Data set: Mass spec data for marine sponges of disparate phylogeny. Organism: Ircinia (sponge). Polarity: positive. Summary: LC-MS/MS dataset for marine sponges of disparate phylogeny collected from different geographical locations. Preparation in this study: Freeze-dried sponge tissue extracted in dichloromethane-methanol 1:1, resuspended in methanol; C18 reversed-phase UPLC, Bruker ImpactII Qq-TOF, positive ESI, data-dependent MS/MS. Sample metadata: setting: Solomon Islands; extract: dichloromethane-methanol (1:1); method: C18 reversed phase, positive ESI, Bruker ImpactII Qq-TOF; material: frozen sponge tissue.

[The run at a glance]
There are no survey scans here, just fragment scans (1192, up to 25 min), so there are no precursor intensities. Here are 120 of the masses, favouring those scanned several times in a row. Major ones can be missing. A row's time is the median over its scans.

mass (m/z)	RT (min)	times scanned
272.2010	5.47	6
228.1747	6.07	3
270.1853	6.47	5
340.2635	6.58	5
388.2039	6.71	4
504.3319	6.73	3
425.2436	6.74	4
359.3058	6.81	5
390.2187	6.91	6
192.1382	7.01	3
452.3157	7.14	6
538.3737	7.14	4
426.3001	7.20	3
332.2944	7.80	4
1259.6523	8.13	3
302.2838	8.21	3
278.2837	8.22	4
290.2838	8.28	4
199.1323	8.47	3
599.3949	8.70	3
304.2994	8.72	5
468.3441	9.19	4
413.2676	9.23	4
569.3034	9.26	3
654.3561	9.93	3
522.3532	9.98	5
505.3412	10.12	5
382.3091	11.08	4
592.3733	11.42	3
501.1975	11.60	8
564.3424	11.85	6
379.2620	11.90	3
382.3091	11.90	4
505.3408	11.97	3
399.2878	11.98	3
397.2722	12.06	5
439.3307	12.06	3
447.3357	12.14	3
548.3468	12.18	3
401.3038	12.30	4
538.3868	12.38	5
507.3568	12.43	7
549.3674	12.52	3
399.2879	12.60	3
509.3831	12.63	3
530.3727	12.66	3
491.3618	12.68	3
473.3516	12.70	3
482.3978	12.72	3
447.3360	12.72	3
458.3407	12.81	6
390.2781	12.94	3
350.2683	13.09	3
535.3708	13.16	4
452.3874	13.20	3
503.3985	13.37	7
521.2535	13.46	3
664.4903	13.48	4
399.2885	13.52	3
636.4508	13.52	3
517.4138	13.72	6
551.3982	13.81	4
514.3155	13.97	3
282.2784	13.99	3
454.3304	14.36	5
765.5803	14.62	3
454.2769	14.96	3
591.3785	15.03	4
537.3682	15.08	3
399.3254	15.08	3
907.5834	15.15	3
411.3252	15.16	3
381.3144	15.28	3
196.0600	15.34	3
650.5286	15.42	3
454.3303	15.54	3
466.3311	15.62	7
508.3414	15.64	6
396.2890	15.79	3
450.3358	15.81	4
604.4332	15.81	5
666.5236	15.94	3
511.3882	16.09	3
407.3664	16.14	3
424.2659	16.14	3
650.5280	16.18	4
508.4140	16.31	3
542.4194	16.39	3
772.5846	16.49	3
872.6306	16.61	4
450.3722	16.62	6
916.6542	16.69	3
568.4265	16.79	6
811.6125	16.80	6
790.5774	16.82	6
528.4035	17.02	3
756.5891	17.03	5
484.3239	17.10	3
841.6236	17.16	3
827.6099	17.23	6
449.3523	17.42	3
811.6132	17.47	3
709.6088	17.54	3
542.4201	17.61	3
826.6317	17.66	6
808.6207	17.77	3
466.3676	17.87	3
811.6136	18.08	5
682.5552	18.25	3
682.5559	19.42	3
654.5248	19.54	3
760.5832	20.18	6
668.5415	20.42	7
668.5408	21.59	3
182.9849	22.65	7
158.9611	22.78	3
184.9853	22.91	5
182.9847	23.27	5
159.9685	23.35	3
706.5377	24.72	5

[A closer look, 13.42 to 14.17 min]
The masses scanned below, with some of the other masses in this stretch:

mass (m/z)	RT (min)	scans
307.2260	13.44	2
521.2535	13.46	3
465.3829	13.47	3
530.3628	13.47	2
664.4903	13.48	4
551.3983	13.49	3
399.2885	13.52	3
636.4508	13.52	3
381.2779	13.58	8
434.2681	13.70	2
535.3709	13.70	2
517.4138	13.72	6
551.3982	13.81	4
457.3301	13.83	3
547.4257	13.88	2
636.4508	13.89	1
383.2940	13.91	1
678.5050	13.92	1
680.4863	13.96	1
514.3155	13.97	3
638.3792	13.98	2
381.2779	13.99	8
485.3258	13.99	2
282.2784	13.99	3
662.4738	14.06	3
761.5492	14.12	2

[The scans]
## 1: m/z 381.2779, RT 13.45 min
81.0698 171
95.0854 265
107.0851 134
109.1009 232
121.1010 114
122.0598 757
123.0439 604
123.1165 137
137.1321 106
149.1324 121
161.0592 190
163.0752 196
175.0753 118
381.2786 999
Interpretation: The ion is C26H37O2+. (p = 0.92).
Peak assignments: 81.0698: C6H9+ | 95.0854: C7H11+ | 107.0851: C8H11+ | 109.1009: C8H13+ | 121.1010: C9H13+ | 123.0439: C7H7O2+ | 123.1165: C9H15+ | 137.1321: C10H17+ | 149.1324: C11H17+ | 161.0592: C10H9O2+ | 163.0752: C10H11O2+ | 175.0753: C11H11O2+ | 381.2786: C26H37O2+ (precursor)

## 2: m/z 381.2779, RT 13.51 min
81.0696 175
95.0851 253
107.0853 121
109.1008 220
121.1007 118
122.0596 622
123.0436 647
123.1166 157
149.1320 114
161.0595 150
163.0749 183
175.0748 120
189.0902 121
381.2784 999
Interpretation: The ion is C26H37O2+. (p = 0.92).
Peak assignments: 81.0696: C6H9+ | 95.0851: C7H11+ | 107.0853: C8H11+ | 109.1008: C8H13+ | 121.1007: C9H13+ | 123.0436: C7H7O2+ | 123.1166: C9H15+ | 149.1320: C11H17+ | 161.0595: C10H9O2+ | 163.0749: C10H11O2+ | 175.0748: C11H11O2+ | 189.0902: C12H13O2+ | 381.2784: C26H37O2+ (precursor)

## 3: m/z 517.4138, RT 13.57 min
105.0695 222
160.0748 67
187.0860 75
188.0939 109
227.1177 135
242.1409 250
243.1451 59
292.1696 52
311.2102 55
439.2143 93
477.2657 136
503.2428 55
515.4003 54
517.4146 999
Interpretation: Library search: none. No confident formula. Low-mass fragments fit 105.0695 C8H9+.

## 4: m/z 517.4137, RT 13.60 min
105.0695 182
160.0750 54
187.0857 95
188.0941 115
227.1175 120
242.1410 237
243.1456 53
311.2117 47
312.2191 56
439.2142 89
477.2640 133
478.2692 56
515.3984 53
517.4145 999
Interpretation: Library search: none. No confident formula. Low-mass fragments fit 105.0695 C8H9+.

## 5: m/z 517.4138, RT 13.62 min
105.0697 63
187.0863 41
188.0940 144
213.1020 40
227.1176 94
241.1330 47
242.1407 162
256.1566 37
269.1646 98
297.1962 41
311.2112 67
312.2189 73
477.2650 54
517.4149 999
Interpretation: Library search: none. Candidate ion formulas, none certain: C35H53N2O+ 0.41. Low-mass fragments fit 105.0697 C8H9+.

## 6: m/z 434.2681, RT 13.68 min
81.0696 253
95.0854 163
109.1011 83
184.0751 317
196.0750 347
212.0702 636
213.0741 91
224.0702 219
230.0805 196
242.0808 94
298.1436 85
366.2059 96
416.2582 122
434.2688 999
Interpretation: Ion C28H36NO3+; neutral C28H35NO3, RDBE 12; structure open.
Peak assignments: 81.0696: C6H9+ | 95.0854: C7H11+ | 109.1011: C8H13+ | 184.0751: C12H10NO+ | 196.0750: C13H10NO+ | 212.0702: C13H10NO2+ | 224.0702: C14H10NO2+ | 230.0805: C13H12NO3+ | 242.0808: C14H12NO3+ | 298.1436: C18H20NO3+ | 366.2059: C23H28NO3+ (loss of C5H8) | 416.2582: C28H34NO2+ (loss of H2O) | 434.2688: C28H36NO3+ (precursor)

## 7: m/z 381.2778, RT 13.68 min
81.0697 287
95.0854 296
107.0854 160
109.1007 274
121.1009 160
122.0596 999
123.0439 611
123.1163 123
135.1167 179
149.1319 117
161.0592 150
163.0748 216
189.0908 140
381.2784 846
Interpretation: The ion is C26H37O2+. (p = 0.92).
Peak assignments: 81.0697: C6H9+ | 95.0854: C7H11+ | 107.0854: C8H11+ | 109.1007: C8H13+ | 121.1009: C9H13+ | 123.0439: C7H7O2+ | 123.1163: C9H15+ | 135.1167: C10H15+ | 149.1319: C11H17+ | 161.0592: C10H9O2+ | 163.0748: C10H11O2+ | 189.0908: C12H13O2+ | 381.2784: C26H37O2+ (precursor)

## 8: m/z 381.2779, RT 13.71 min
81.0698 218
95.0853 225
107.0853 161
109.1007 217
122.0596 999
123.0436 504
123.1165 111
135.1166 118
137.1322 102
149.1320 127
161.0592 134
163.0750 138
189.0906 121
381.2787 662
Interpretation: The ion is C26H37O2+. (p = 0.92). Class: Prenol lipids.
Peak assignments: 81.0698: C6H9+ | 95.0853: C7H11+ | 107.0853: C8H11+ | 109.1007: C8H13+ | 123.0436: C7H7O2+ | 123.1165: C9H15+ | 135.1166: C10H15+ | 137.1322: C10H17+ | 149.1320: C11H17+ | 161.0592: C10H9O2+ | 163.0750: C10H11O2+ | 189.0906: C12H13O2+ | 381.2787: C26H37O2+ (precursor)

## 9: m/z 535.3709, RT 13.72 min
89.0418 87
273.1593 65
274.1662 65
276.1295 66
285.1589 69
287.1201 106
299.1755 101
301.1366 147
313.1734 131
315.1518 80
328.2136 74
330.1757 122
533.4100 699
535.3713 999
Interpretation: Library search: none. No confident formula.

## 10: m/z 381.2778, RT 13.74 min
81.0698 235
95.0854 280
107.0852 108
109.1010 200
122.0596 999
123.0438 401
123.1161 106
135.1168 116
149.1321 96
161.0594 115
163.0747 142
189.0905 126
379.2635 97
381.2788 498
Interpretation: The ion is C26H37O2+. (p = 0.92). Class: Prenol lipids.
Peak assignments: 81.0698: C6H9+ | 95.0854: C7H11+ | 107.0852: C8H11+ | 109.1010: C8H13+ | 123.0438: C7H7O2+ | 123.1161: C9H15+ | 135.1168: C10H15+ | 149.1321: C11H17+ | 161.0594: C10H9O2+ | 163.0747: C10H11O2+ | 189.0905: C12H13O2+ | 381.2788: C26H37O2+ (precursor)

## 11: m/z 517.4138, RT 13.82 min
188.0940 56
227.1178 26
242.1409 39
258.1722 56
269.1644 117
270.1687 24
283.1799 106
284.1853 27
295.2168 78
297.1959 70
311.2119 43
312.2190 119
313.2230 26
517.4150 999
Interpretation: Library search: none. Candidate ion formulas, none certain: C35H53N2O+ 0.28.

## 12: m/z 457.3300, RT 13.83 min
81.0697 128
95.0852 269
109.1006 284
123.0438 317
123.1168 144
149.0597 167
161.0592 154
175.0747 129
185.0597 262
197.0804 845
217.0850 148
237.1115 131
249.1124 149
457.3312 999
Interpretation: The ion is C29H45O4+. (p = 0.99).
Peak assignments: 81.0697: C6H9+ | 95.0852: C7H11+ | 109.1006: C8H13+ | 123.0438: C7H7O2+ | 123.1168: C9H15+ | 149.0597: C9H9O2+ | 161.0592: C10H9O2+ | 175.0747: C11H11O2+ | 185.0597: C12H9O2+ | 197.0804: C10H13O4+ | 217.0850: C13H13O3+ | 237.1115: C13H17O4+ | 249.1124: C14H17O4+ | 457.3312: C29H45O4+ (precursor)

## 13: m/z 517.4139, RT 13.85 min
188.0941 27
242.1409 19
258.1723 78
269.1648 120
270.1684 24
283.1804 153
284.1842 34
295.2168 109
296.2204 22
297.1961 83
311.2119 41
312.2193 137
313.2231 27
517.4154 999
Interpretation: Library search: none. Candidate ion formulas, none certain: C35H53N2O+ 0.37.

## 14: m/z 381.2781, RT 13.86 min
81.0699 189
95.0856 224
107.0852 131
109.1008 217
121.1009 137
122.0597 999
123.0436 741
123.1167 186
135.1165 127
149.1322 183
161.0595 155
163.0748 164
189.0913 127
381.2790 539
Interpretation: The ion is C26H37O2+. (p = 0.92). Class: Prenol lipids.
Peak assignments: 81.0699: C6H9+ | 95.0856: C7H11+ | 107.0852: C8H11+ | 109.1008: C8H13+ | 121.1009: C9H13+ | 123.0436: C7H7O2+ | 123.1167: C9H15+ | 135.1165: C10H15+ | 149.1322: C11H17+ | 161.0595: C10H9O2+ | 163.0748: C10H11O2+ | 189.0913: C12H13O2+ | 381.2790: C26H37O2+ (precursor)

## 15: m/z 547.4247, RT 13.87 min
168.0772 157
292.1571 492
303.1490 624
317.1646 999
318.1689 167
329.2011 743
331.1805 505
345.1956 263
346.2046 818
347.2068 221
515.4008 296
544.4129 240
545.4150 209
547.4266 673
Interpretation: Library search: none. No confident formula.

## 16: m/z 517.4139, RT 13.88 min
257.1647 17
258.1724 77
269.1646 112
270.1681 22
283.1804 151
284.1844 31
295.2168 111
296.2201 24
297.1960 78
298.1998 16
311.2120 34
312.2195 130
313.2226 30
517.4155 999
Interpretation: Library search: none. Candidate ion formulas, none certain: C35H53N2O+ 0.29.

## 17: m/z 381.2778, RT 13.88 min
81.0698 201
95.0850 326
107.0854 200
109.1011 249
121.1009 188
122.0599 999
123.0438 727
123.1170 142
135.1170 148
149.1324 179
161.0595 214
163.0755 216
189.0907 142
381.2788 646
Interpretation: The ion is C26H37O2+. (p = 0.92).
Peak assignments: 81.0698: C6H9+ | 95.0850: C7H11+ | 107.0854: C8H11+ | 109.1011: C8H13+ | 121.1009: C9H13+ | 123.0438: C7H7O2+ | 123.1170: C9H15+ | 135.1170: C10H15+ | 149.1324: C11H17+ | 161.0595: C10H9O2+ | 163.0755: C10H11O2+ | 189.0907: C12H13O2+ | 381.2788: C26H37O2+ (precursor)

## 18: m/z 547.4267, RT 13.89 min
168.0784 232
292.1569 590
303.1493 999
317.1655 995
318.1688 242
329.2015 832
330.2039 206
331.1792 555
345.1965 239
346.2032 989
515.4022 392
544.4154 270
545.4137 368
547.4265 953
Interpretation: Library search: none. No confident formula.

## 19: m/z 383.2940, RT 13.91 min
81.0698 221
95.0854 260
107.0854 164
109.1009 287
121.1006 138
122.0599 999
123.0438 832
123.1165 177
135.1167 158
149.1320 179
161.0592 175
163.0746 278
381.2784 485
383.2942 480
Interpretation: C26H39O2+; most likely C26H38O2 as [M+H]+. No structure assigned. (p = 0.93). Class: Prenol lipids.
Peak assignments: 81.0698: C6H9+ | 95.0854: C7H11+ | 107.0854: C8H11+ | 109.1009: C8H13+ | 121.1006: C9H13+ | 123.0438: C7H7O2+ | 123.1165: C9H15+ | 135.1167: C10H15+ | 149.1320: C11H17+ | 161.0592: C10H9O2+ | 163.0746: C10H11O2+ | 383.2942: C26H39O2+ (precursor)
Candidates for C26H38O2 [M+H]+, with the chance of each: desmethyl tocotrienol, CC(C)=CCCC(C)=CCCC(C)=CCCC1(C)CCc2cc(O)ccc2O1: 0.12 | CC(C)=CCCC(C)=CCCC(C)=CCCC1(C)CCc2cccc(O)c2O1: 0.05 | CC(C)=CCCC(C)=CCC(Cc1cc(O)ccc1O)=C(C)CCC=C(C)C: 0.05 | CC(C)=CCCC(C)=CCCC(C)=CCCC(C)=CCc1ccc(O)c(O)c1: 0.03 | not listed: 0.75

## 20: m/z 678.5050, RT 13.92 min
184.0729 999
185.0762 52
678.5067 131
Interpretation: Fragments are those of a phosphatidylcholine. Mass fits PC 28:0, C36H72NO8P, as [M+H]+.
Peak assignments: 184.0729: C5H15NO4P+ | 678.5067: C36H73NO8P+ (precursor)

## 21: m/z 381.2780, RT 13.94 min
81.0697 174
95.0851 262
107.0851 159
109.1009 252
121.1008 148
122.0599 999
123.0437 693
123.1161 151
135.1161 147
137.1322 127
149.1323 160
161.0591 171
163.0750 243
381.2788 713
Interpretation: The ion is C26H37O2+. (p = 0.92).
Peak assignments: 81.0697: C6H9+ | 95.0851: C7H11+ | 107.0851: C8H11+ | 109.1009: C8H13+ | 121.1008: C9H13+ | 123.0437: C7H7O2+ | 123.1161: C9H15+ | 135.1161: C10H15+ | 137.1322: C10H17+ | 149.1323: C11H17+ | 161.0591: C10H9O2+ | 163.0750: C10H11O2+ | 381.2788: C26H37O2+ (precursor)

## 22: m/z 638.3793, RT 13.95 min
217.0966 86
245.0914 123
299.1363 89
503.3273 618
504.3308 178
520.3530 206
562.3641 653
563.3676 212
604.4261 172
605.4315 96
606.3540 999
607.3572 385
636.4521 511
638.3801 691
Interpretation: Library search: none. No confident formula. Precursor loses CH4O to 606.3540.

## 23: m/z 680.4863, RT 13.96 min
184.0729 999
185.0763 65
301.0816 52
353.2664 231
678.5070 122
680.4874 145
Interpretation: C35H71NO9P+; most likely C35H70NO9P as [M+H]+. No structure assigned. (p = 0.71). Class: Glycerophospholipids.
Peak assignments: 184.0729: C5H15NO4P+ | 301.0816: C13H18O6P+ | 353.2664: C21H37O4+ | 680.4874: C35H71NO9P+ (precursor)

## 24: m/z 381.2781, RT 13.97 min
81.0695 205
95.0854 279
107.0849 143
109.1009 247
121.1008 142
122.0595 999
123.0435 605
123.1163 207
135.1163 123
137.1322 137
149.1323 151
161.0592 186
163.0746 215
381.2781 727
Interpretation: The ion is C26H37O2+. (p = 0.92).
Peak assignments: 81.0695: C6H9+ | 95.0854: C7H11+ | 107.0849: C8H11+ | 109.1009: C8H13+ | 121.1008: C9H13+ | 123.0435: C7H7O2+ | 123.1163: C9H15+ | 135.1163: C10H15+ | 137.1322: C10H17+ | 149.1323: C11H17+ | 161.0592: C10H9O2+ | 163.0746: C10H11O2+ | 381.2781: C26H37O2+ (precursor)

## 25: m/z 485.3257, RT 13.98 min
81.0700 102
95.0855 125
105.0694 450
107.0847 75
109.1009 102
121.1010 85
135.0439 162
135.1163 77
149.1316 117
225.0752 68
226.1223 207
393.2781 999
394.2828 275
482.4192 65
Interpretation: C30H45O5+; most likely C30H44O5 as [M+H]+. No structure assigned. (p = 0.77).
Peak assignments: 81.0700: C6H9+ | 95.0855: C7H11+ | 105.0694: C8H9+ | 107.0847: C8H11+ | 109.1009: C8H13+ | 121.1010: C9H13+ | 135.0439: C8H7O2+ | 135.1163: C10H15+ | 149.1316: C11H17+ | 225.0752: C11H13O5+ | 393.2781: C27H37O2+ (loss of C3H8O3)

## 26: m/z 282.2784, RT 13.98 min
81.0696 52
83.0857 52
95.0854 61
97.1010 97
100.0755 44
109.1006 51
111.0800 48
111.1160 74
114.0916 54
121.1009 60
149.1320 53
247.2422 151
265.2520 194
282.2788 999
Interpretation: A weak lead: FA 18:1 amide, C18H35NO, [M+H]+. (p = 0.51).
Peak assignments: 81.0696: C6H9+ | 83.0857: C6H11+ | 95.0854: C7H11+ | 97.1010: C7H13+ | 100.0755: C5H10NO+ | 109.1006: C8H13+ | 111.0800: C7H11O+ | 111.1160: C8H15+ | 114.0916: C6H12NO+ | 121.1009: C9H13+ | 149.1320: C11H17+ | 247.2422: C18H31+ (loss of H2O + NH3) | 265.2520: C18H33O+ (loss of NH3) | 282.2788: C18H36NO+ (precursor)

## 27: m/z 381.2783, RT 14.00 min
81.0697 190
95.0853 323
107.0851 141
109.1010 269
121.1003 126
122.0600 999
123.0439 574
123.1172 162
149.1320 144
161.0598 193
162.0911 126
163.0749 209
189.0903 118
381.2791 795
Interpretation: The ion is C26H37O2+. (p = 0.92).
Peak assignments: 81.0697: C6H9+ | 95.0853: C7H11+ | 107.0851: C8H11+ | 109.1010: C8H13+ | 121.1003: C9H13+ | 123.0439: C7H7O2+ | 123.1172: C9H15+ | 149.1320: C11H17+ | 161.0598: C10H9O2+ | 163.0749: C10H11O2+ | 189.0903: C12H13O2+ | 381.2791: C26H37O2+ (precursor)

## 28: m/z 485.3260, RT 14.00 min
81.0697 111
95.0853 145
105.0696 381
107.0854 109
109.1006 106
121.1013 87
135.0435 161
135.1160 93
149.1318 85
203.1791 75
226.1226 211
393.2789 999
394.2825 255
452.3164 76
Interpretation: C30H45O5+; most likely C30H44O5 as [M+H]+. No structure assigned. (p = 0.78).
Peak assignments: 81.0697: C6H9+ | 95.0853: C7H11+ | 105.0696: C8H9+ | 107.0854: C8H11+ | 109.1006: C8H13+ | 121.1013: C9H13+ | 135.0435: C8H7O2+ | 135.1160: C10H15+ | 149.1318: C11H17+ | 203.1791: C15H23+ | 393.2789: C27H37O2+ (loss of C3H8O3)

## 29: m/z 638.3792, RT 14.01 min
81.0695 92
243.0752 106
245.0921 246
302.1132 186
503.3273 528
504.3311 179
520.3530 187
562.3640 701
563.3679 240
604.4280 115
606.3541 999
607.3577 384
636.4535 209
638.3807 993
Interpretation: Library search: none. Candidate ion formulas, none certain: C36H52N3O7+ 0.08. Precursor loses CH4O to 606.3541. Low-mass fragments fit 81.0695 C6H9+.

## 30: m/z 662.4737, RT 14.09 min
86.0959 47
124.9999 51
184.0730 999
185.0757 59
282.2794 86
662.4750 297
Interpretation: PC 27:1, C35H68NO8P, [M+H]+; phosphatidylcholine by its class-specific fragments.
Peak assignments: 86.0959: C5H12N+ | 124.9999: C2H6O4P+ | 184.0730: C5H15NO4P+ | 282.2794: C18H36NO+ | 662.4750: C35H69NO8P+ (precursor)

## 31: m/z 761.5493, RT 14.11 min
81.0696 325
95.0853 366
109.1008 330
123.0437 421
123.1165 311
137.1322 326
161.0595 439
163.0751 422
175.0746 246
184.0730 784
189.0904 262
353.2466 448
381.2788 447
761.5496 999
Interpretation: Possibly a dimer of the ion at 381.2788. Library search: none. No confident formula. Low-mass fragments fit 137.1322 C10H17+, 123.1165 C9H15+, 123.0437 C7H7O2+, 109.1008 C8H13+, 95.0853 C7H11+, 81.0696 C6H9+.

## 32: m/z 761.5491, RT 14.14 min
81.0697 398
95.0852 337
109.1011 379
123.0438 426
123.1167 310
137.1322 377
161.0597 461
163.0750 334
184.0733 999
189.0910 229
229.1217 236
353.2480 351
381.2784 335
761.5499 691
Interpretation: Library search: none. No confident formula. Low-mass fragments fit 137.1322 C10H17+, 123.1167 C9H15+, 123.0438 C7H7O2+, 109.1011 C8H13+, 95.0852 C7H11+, 81.0697 C6H9+.

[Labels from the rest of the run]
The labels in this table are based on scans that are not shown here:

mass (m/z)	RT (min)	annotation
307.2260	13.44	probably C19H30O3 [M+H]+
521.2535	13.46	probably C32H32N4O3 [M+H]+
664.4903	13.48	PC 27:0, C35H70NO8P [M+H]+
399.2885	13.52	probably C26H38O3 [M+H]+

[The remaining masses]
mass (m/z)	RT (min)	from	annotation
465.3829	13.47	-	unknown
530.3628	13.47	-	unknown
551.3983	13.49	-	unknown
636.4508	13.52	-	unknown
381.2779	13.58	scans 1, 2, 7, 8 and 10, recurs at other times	C26H37O2+ (perhaps background, or a peak's tail)
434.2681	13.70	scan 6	C28H36NO3+
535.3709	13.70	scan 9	unknown
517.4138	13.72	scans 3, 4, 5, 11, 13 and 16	unknown
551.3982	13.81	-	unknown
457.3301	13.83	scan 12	C29H45O4+
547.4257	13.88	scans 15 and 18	unknown
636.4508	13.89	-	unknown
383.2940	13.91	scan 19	probably C26H38O2 [M+H]+
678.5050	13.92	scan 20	PC 28:0, C36H72NO8P [M+H]+
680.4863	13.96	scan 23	probably C35H70NO9P [M+H]+
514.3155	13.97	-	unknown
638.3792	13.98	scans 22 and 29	unknown
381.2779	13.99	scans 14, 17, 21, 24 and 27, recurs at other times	C26H37O2+ (perhaps background, or a peak's tail)
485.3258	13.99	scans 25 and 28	probably C30H44O5 [M+H]+
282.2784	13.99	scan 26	tentatively FA 18:1 amide, C18H35NO [M+H]+, usually a lab contaminant
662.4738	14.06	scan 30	PC 27:1, C35H68NO8P [M+H]+
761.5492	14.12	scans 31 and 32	unknown